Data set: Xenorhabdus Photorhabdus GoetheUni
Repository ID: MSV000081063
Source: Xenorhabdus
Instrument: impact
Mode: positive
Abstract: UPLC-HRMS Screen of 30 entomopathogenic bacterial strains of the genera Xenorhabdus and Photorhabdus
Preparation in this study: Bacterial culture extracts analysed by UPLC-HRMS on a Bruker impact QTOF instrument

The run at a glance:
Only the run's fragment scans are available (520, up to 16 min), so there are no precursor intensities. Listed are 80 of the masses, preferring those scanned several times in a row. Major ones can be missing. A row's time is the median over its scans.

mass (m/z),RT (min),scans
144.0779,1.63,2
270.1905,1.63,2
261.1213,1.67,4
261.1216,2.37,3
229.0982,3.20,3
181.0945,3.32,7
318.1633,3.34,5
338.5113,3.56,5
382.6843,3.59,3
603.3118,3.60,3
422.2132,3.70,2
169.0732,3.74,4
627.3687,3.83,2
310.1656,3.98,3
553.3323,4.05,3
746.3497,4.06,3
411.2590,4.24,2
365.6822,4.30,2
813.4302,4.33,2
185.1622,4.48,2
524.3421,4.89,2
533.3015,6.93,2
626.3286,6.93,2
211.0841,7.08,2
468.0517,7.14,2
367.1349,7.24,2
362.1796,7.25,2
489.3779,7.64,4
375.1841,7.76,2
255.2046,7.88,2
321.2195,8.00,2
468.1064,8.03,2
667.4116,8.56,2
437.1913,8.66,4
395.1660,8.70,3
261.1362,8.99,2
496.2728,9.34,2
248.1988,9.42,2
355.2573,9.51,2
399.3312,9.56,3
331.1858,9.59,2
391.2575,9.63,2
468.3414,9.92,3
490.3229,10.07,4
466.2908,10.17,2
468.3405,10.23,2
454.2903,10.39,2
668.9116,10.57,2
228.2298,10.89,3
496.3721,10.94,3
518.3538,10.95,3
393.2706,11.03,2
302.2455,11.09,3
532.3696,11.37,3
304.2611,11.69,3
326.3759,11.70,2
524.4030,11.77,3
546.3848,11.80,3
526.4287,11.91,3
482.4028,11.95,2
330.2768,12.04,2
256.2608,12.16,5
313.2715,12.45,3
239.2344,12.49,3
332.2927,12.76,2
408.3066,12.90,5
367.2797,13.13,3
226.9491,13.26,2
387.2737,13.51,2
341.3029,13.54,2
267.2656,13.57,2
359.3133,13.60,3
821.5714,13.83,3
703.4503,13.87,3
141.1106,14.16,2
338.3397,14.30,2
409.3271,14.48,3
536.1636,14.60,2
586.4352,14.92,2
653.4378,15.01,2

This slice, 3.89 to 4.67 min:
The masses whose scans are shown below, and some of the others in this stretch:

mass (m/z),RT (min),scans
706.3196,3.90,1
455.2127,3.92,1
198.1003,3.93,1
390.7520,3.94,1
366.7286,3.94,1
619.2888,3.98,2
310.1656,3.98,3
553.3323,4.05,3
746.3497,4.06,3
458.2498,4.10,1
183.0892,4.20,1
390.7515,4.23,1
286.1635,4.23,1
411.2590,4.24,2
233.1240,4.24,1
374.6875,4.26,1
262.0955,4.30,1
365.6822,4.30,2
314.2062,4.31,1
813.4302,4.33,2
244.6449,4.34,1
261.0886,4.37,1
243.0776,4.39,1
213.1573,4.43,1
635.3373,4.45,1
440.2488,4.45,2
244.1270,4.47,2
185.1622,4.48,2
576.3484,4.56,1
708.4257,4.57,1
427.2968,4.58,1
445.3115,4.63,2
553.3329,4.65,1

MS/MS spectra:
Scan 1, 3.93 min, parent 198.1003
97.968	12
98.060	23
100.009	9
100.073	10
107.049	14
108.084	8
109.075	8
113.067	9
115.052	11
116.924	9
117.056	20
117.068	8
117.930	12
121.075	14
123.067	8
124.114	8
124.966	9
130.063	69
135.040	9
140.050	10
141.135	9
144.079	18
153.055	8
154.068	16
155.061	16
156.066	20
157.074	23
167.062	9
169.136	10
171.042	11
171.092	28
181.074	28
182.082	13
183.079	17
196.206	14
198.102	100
Best ion formula, uncertain: C12H12N3+.

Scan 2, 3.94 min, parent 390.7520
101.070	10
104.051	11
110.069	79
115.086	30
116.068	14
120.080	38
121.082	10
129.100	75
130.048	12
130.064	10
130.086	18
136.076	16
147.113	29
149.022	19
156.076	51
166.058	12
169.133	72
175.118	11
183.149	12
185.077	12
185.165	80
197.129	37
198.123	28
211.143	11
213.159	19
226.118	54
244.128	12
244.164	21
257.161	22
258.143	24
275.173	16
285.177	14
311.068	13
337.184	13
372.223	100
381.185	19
Small ions: 130.086 C6H12NO2+, 130.064 C9H8N+, 130.048 C5H8NO3+, 120.080 C8H10N+, 115.086 C5H11N2O+, 101.070 C4H9N2O+. Possible markers: 120.080 (phenylalanine immonium).

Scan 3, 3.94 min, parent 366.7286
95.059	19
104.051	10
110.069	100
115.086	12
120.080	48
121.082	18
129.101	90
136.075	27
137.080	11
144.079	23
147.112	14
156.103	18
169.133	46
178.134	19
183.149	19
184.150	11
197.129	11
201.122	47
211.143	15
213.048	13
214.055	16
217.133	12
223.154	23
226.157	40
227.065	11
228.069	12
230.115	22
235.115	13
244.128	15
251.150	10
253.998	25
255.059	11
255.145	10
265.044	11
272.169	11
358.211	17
Small ions: 144.079 C10H10N+, 120.080 C8H10N+, 115.086 C5H11N2O+, 110.069 C5H8N3+, 95.059 C5H7N2+. Possible markers: 120.080 (phenylalanine immonium), 110.069 (histidine immonium).

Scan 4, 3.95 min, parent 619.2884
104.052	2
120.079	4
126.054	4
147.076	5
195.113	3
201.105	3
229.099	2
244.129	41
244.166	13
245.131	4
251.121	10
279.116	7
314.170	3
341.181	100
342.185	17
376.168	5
C29H43N6O7S+; most likely C29H42N6O7S as [M+H]+. No structure assigned. (p = 0.87). Likely class: Polypeptides. A better scan would help confirm this.
Fragment ions: 120.079 C8H10N+; 147.076 C5H11N2O3+; 251.121 C9H19N2O6+
Chance of each structure for C29H42N6O7S [M+H]+: CSCCC(N)C(=O)NC(Cc1ccccc1)C(=O)N1CCCC1C(=O)N1CCCC1C(=O)NC(CCC(N)=O)C(=O)O (in silico) (0.18); other (0.82)

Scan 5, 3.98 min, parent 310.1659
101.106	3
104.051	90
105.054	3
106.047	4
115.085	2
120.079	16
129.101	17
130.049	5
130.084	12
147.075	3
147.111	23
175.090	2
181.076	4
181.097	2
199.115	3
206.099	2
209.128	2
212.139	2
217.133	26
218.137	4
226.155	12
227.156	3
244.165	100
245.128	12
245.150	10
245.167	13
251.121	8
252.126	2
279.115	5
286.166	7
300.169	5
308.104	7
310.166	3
Formula candidates: C13H28NO5S+, score 0.11. Small ions: 120.079 C8H10N+. Possible markers: 120.079 (phenylalanine immonium).

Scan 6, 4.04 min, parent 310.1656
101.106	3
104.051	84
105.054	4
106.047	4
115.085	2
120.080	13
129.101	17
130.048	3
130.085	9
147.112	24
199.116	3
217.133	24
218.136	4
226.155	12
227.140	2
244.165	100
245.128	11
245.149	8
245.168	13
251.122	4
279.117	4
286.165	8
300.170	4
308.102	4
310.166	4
Formula candidates: C13H28NO5S+, score 0.11. Small ions: 120.080 C8H10N+.

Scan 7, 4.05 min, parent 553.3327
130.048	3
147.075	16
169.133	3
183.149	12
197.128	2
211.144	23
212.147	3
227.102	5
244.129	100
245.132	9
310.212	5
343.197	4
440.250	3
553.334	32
[M+H]+ of C26H44N6O7; a weak lead is CC(C)CC(N)C(=O)N1CCCC1C(=O)NC(C(=O)N1CCCC1C(=O)NC(CCC(N)=O)C(=O)O)C(C)C or something close to it. (p = 0.54).
Fragment ions: 147.075 C5H11N2O3+; 227.102 C11H11N6+; 553.334 C26H45N6O7+ precursor

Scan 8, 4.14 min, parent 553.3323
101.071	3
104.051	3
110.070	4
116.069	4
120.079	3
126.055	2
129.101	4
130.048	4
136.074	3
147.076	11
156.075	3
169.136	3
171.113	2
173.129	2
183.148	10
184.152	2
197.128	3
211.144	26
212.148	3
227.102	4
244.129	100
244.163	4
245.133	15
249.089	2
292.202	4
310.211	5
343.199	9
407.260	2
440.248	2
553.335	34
[M+H]+ of C26H44N6O7; a weak lead is CC(C)CC(N)C(=O)N1CCCC1C(=O)NC(C(=O)N1CCCC1C(=O)NC(CCC(N)=O)C(=O)O)C(C)C or something close to it. (p = 0.52).
Fragment ions: 110.070 C5H8N3+; 129.101 C6H13N2O+; 147.076 C5H11N2O3+; 183.148 C10H19N2O+; 343.199 C20H27N2O3+; 553.335 C26H45N6O7+ precursor

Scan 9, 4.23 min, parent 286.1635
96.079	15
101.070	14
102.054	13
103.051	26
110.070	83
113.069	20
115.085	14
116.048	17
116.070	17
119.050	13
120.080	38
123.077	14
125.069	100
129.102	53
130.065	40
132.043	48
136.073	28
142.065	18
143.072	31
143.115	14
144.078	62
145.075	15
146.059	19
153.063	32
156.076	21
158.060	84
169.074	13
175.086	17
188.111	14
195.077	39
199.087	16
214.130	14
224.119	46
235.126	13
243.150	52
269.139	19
C15H20N5O+; most likely C15H19N5O as [M+H]+. No structure assigned. A better scan would help confirm this. (p = 0.71).
Fragment ions: 96.079 C6H10N+ loss of C9H10N4O; 101.070 C4H9N2O+ loss of C11H11N3; 110.070 C5H8N3+ loss of C10H12N2O; 113.069 C5H9N2O+ loss of C10H11N3; 115.085 C5H11N2O+ loss of C10H9N3; 116.048 C8H6N+ loss of C7H14N4O; 120.080 C8H10N+ loss of C7H10N4O; 123.077 C6H9N3+•; 125.069 C6H9N2O+ loss of C9H11N3; 129.102 C6H13N2O+ loss of C9H7N3; 130.065 C9H8N+ loss of C6H12N4O; 132.043 C8H6NO+ loss of C7H14N4; 136.073 C6H8N4+•; 143.072 C10H9N+•; 145.075 C9H9N2+ loss of C6H11N3O; 146.059 C9H8NO+ loss of C6H12N4; 153.063 C5H7N5O+•; 169.074 C11H9N2+ loss of C4H11N3O; 175.086 C10H11N2O+ loss of C5H9N3; 195.077 C12H9N3+•; 269.139 C15H17N4O+ loss of NH3

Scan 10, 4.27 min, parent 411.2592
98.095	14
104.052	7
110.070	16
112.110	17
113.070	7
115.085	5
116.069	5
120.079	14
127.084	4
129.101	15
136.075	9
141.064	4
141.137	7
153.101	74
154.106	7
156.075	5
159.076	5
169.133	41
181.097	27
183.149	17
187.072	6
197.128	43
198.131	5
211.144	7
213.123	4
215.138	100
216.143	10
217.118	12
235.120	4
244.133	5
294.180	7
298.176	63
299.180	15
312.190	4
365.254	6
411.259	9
C20H35N4O5+; most likely C20H34N4O5 as [M+H]+. No structure assigned. (p = 0.84).
Fragment ions: 98.095 C6H12N+; 110.070 C5H8N3+; 112.110 C7H14N+; 113.070 C5H9N2O+; 115.085 C5H11N2O+; 116.069 C5H10NO2+; 120.079 C8H10N+; 129.101 C6H13N2O+; 136.075 C8H10NO+; 141.064 C6H9N2O2+; 141.137 C8H17N2+; 153.101 C8H13N2O+; 156.075 C6H10N3O2+; 159.076 C6H11N2O3+; 169.133 C9H17N2O+; 213.123 C10H17N2O3+ loss of C10H18N2O2; 215.138 C10H19N2O3+ loss of C10H16N2O2; 217.118 C12H15N3O+•; 294.180 C15H24N3O3+ loss of C5H11NO2; 411.259 C20H35N4O5+ precursor

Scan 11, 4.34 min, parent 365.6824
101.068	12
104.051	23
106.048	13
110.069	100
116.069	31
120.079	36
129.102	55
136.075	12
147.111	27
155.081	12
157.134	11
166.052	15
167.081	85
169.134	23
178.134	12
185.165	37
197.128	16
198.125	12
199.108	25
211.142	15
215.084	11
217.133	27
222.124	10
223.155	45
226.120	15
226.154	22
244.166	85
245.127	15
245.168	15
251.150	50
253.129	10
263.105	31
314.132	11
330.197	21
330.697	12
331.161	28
Small ions: 147.111 C6H15N2O2+, 136.075 C8H10NO+, 129.102 C6H13N2O+, 116.069 C5H10NO2+, 106.048 C3H8NO3+.

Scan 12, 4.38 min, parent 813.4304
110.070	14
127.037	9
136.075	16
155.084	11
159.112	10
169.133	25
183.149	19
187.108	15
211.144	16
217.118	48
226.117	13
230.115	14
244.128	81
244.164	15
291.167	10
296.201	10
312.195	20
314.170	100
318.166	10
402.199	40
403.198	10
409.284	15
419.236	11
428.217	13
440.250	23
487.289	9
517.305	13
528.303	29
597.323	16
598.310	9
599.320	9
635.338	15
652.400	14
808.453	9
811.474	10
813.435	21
C36H61N8O13+; most likely C36H60N8O13 as [M+H]+. No structure assigned. A better scan would help confirm this. (p = 0.80).
Fragment ions: 110.070 C5H8N3+; 127.037 C6H7O3+; 136.075 C8H10NO+; 155.084 C12H11+; 159.112 C7H15N2O2+; 169.133 C9H17N2O+; 187.108 C11H13N3+•; 217.118 C10H13N6+; 226.117 C10H16N3O3+; 230.115 C14H16NO2+; 244.164 C11H22N3O3+; 291.167 C16H23N2O3+; 296.201 C9H26N7O4+; 487.289 C26H39N4O5+; 598.310 C25H48N3O13+; 813.435 C36H61N8O13+ precursor

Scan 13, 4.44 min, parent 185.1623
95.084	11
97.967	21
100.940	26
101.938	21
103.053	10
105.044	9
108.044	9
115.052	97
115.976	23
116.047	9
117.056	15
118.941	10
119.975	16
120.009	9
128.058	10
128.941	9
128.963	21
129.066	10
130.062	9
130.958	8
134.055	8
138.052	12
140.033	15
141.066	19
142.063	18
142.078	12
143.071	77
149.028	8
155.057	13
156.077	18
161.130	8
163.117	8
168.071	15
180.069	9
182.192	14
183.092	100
Best ion formula, uncertain: C10H21N2O+. A better scan would help confirm this. Much of the strong signal is not assigned to this ion.

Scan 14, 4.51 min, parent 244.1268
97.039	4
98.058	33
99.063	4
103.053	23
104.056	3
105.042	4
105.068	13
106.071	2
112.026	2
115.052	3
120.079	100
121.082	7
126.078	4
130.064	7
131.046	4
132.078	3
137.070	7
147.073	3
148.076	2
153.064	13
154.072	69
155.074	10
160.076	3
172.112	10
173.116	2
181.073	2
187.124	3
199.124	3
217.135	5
Mass differences fit C3H9NO2 to 153.064.

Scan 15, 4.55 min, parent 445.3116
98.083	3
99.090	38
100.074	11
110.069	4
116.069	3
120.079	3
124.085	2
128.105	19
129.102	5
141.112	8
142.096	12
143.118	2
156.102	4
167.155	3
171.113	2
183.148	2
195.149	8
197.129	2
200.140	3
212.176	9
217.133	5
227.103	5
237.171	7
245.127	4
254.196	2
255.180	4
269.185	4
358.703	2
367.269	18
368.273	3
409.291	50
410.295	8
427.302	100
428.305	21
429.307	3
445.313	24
Composition C20H41N6O5+; not identified further. Another ion of the same compound would help confirm this. (p = 0.92).
Fragment ions: 99.090 C5H11N2+; 100.074 C5H10NO+; 128.105 C7H14NO+; 141.112 C6H13N4+; 142.096 C6H12N3O+; 217.133 C13H17N2O+; 227.103 C11H11N6+; 269.185 C14H25N2O3+ loss of C6H16N4O2; 367.269 C19H35N4O3+ loss of CH6N2O2; 409.291 C20H37N6O3+ loss of 2 H2O; 445.313 C20H41N6O5+ precursor

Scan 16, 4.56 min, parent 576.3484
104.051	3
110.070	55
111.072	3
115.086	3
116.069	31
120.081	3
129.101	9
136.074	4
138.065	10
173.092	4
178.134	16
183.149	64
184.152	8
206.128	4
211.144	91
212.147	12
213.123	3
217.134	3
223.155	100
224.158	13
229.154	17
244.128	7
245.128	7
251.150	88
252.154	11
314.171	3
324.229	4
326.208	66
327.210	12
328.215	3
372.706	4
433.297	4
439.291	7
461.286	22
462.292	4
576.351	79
Small ions: 116.069 C5H10NO2+, 110.070 C5H8N3+. Possible markers: 110.070 (histidine immonium).

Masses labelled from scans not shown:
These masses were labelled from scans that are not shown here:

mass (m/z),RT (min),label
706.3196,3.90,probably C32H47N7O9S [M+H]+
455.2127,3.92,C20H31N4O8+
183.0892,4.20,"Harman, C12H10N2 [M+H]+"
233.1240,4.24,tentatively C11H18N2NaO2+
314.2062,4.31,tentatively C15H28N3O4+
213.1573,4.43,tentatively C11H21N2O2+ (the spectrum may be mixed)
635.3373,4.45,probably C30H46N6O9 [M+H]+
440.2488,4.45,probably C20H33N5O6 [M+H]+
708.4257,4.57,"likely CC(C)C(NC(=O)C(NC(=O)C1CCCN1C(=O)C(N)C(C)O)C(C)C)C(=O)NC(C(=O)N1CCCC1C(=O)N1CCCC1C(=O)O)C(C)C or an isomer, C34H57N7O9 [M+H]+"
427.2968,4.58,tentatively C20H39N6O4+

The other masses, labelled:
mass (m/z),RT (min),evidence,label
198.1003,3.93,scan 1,tentatively C12H12N3+
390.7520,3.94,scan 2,not assigned
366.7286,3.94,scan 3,not assigned
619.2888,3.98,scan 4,probably C29H42N6O7S [M+H]+
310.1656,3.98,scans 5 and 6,not assigned
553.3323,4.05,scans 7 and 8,"tentatively CC(C)CC(N)C(=O)N1CCCC1C(=O)NC(C(=O)N1CCCC1C(=O)NC(CCC(N)=O)C(=O)O)C(C)C or an isomer, C26H44N6O7 [M+H]+"
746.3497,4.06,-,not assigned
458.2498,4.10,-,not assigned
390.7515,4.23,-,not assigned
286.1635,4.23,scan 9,probably C15H19N5O [M+H]+
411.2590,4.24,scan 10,probably C20H34N4O5 [M+H]+
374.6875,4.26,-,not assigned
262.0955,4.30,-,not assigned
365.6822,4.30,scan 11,not assigned
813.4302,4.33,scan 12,probably C36H60N8O13 [M+H]+
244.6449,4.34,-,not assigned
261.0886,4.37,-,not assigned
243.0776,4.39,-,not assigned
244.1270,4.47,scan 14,not assigned
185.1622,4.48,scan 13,tentatively C10H21N2O+ (the spectrum may be mixed)
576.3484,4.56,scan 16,not assigned
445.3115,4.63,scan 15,probably C20H41N6O5+
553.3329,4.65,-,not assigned